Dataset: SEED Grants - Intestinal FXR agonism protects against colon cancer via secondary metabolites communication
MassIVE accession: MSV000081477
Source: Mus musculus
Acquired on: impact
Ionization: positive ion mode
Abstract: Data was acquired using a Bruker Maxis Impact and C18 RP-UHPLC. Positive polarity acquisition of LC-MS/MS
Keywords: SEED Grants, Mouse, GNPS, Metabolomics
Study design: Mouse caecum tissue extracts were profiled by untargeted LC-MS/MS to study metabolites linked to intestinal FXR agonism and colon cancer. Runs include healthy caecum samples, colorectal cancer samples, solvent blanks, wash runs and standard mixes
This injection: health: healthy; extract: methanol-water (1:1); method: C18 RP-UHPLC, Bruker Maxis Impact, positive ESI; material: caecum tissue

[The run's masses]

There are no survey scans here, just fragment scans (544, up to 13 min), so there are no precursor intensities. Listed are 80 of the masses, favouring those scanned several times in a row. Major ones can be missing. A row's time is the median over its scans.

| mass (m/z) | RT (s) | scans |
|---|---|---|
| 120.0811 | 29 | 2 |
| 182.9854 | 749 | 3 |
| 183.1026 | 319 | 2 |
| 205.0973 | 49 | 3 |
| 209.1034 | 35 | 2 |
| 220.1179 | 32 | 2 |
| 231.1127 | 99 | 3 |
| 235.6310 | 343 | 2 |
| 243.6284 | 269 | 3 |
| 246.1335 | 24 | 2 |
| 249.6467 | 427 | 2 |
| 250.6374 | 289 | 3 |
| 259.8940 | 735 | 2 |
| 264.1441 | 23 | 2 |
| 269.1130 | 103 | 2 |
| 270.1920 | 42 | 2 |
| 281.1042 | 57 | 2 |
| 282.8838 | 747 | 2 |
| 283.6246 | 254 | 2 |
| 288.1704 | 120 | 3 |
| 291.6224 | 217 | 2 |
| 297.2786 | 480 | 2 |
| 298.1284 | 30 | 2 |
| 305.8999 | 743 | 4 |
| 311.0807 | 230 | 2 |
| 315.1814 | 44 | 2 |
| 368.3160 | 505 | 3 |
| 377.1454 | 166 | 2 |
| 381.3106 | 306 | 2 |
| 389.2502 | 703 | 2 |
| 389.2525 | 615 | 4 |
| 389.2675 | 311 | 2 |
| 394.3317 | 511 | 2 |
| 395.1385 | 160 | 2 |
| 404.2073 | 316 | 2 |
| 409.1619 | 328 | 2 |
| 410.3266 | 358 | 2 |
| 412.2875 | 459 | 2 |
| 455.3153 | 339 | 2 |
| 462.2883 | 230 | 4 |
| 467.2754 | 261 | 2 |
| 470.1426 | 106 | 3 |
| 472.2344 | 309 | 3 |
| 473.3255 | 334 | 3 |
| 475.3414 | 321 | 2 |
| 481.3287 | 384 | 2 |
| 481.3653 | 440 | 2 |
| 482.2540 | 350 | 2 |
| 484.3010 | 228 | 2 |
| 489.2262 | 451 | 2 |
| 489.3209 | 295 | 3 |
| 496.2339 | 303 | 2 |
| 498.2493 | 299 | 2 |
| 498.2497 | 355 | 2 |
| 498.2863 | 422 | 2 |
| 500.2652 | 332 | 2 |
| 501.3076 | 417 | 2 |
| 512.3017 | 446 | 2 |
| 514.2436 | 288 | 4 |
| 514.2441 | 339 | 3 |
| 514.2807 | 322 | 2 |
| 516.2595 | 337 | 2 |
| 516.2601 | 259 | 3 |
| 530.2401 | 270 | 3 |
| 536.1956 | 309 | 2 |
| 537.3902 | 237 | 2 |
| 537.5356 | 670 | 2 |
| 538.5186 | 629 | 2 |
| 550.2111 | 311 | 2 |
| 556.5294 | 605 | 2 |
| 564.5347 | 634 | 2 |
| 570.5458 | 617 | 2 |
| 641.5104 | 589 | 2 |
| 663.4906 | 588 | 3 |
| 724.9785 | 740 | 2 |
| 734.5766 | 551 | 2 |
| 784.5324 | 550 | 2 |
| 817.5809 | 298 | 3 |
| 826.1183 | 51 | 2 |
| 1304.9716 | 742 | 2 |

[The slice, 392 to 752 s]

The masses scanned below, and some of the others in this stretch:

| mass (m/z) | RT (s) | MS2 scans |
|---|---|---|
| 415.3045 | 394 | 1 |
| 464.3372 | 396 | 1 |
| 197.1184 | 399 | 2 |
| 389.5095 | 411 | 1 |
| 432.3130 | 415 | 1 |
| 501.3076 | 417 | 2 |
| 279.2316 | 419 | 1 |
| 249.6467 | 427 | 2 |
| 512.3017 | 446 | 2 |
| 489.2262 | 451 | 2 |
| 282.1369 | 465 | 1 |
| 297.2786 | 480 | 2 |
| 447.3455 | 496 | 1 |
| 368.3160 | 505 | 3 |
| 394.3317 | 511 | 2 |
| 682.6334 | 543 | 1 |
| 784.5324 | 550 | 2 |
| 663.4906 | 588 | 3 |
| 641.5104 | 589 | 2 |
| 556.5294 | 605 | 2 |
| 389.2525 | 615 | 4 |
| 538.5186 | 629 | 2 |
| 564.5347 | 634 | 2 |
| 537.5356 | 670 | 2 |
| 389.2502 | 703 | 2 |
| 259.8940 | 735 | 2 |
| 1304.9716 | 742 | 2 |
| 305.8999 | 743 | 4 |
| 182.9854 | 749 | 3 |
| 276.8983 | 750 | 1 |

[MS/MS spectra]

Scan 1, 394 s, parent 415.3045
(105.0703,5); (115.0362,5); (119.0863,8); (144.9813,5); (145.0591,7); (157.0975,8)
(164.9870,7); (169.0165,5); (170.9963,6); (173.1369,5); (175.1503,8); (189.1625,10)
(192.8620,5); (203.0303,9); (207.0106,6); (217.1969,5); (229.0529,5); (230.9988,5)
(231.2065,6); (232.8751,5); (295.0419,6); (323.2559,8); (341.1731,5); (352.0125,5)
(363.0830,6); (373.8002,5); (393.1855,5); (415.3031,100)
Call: Tentative composition C21H44NaO6+. This scan alone may not settle the call.

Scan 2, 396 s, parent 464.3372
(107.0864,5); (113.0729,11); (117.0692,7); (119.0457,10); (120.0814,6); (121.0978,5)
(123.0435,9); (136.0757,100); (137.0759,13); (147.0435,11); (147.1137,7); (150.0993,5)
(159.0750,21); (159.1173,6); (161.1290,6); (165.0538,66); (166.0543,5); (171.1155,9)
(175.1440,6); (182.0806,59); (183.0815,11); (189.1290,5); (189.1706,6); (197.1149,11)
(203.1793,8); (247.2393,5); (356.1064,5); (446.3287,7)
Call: C27H46NO5+; most likely C27H45NO5 as [M+H]+. No structure assigned. This scan alone may not settle the call. Estimated probability 0.71.
Annotated peaks: 107.0864: C8H11+; 117.0692: C9H9+; 120.0814: C8H10N+; 123.0435: C7H7O2+; 136.0757: C8H10NO+; 147.0435: C9H7O2+; 159.1173: C12H15+; 165.0538: C9H9O3+; 182.0806: C9H12NO3+; 203.1793: C15H23+

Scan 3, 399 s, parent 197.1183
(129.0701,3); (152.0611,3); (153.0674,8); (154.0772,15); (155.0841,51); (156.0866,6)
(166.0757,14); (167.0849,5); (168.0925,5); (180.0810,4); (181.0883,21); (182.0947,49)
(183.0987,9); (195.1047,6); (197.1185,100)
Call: Precursor loses CH5N to 166.0757. Fragments with one fitting formula: 129.0701 C10H9+. No confident formula. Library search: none.

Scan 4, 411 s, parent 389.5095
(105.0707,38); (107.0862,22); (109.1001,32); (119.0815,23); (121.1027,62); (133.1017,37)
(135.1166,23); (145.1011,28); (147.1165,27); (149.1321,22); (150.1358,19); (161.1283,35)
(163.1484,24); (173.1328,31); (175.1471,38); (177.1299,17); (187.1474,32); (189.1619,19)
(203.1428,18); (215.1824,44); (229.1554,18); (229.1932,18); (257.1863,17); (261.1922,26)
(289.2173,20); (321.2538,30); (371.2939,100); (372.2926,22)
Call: Fragments with one fitting formula: 173.1328 C13H17+, 163.1484 C12H19+, 161.1283 C7H17N2O2+, 149.1321 C11H17+, 147.1165 C11H15+, 145.1011 C11H13+, 135.1166 C10H15+, 133.1017 C10H13+, 119.0815 C4H11N2O2+, 107.0862 C8H11+. No confident formula. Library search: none.

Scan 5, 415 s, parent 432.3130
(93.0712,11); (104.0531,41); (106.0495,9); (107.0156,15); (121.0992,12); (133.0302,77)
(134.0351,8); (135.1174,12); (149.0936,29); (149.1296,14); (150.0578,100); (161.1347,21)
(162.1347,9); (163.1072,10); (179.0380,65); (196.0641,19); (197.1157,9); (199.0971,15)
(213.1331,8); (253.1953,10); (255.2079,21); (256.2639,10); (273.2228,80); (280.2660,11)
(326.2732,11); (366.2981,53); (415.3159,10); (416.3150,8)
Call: Ion formula C23H46NO4S+; adduct and structure open. This scan alone may not settle the call.

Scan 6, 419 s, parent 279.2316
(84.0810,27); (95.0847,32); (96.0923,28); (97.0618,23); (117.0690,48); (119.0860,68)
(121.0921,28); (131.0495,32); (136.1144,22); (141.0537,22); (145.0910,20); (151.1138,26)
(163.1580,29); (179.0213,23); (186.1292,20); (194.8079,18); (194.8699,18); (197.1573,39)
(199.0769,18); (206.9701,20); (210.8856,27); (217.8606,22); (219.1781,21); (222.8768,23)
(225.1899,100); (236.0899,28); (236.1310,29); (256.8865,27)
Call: Fragments with one fitting formula: 119.0860 C9H11+. No confident formula. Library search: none.

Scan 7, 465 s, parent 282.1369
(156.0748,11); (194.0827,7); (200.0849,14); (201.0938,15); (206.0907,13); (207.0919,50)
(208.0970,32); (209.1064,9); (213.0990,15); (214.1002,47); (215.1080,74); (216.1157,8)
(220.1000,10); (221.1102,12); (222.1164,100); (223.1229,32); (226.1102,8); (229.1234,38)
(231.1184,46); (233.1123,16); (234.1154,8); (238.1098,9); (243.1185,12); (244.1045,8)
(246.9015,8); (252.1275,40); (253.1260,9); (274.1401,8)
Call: Precursor loses CH2O to 252.1275, C2H4O2 to 222.1164. No confident formula. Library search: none.

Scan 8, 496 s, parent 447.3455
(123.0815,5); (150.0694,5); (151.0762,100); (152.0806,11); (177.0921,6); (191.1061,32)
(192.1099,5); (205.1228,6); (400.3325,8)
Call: Tentative composition C28H47O4+. This scan alone may not settle the call. Estimated probability 0.81.
Annotated peaks: 151.0762: C9H11O2+; 191.1061: C12H15O2+; 205.1228: C13H17O2+

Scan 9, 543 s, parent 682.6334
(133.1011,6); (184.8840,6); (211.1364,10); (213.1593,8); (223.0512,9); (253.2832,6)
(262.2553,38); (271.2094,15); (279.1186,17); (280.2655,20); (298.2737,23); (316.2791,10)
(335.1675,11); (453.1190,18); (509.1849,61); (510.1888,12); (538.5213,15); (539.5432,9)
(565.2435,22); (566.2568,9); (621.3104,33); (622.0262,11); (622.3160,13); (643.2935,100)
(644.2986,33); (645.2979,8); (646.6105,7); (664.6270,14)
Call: Tentative composition C42H84NO5+. Some main peaks are unassigned, so the spectrum may be mixed.

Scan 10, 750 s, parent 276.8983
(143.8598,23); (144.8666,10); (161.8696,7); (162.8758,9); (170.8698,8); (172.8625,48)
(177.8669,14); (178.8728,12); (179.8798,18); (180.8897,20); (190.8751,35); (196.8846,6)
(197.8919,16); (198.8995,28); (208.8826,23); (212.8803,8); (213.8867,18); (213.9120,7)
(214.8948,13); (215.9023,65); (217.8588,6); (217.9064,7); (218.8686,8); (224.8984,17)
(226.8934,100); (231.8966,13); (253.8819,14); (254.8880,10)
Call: Reads as inorganic or metal-containing ion. Estimated probability 0.80.

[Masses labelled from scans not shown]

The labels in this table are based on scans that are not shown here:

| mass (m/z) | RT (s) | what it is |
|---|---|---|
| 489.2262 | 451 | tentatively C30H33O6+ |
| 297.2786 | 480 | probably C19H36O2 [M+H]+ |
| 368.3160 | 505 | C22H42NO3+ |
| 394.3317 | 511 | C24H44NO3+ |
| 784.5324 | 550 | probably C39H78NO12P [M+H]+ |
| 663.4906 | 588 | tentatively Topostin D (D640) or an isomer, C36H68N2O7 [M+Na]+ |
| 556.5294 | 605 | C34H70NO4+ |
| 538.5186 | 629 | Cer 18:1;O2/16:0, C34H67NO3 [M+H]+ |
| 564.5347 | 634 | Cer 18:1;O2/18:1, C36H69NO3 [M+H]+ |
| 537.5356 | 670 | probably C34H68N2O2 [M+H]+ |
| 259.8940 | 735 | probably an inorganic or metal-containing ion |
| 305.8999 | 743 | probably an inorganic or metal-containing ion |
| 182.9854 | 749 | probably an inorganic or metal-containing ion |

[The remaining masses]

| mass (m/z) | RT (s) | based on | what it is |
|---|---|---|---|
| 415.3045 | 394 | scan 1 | tentatively C21H44NaO6+ |
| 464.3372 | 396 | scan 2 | probably C27H45NO5 [M+H]+ |
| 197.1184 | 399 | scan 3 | no label |
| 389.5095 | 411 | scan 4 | no label |
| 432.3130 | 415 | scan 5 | probably C23H46NO4S+ |
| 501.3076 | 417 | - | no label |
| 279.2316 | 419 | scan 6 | no label |
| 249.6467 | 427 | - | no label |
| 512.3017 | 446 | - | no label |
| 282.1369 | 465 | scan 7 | no label |
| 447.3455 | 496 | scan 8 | tentatively C28H47O4+ |
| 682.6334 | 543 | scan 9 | tentatively C42H84NO5+ (the spectrum may be mixed) |
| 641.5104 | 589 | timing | probably [M+H]+ of the molecule that gives 663.4906 (tentatively Topostin D (D640) or an isomer) |
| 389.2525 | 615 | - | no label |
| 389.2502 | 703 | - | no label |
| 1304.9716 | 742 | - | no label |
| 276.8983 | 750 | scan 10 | probably an inorganic or metal-containing ion |

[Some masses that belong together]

- At 588 s, 2 masses probably come from one molecule, tentatively Topostin D (D640) or an isomer (C36H68N2O7): 663.4906 [M+Na]+ and 641.5104 [M+H]+.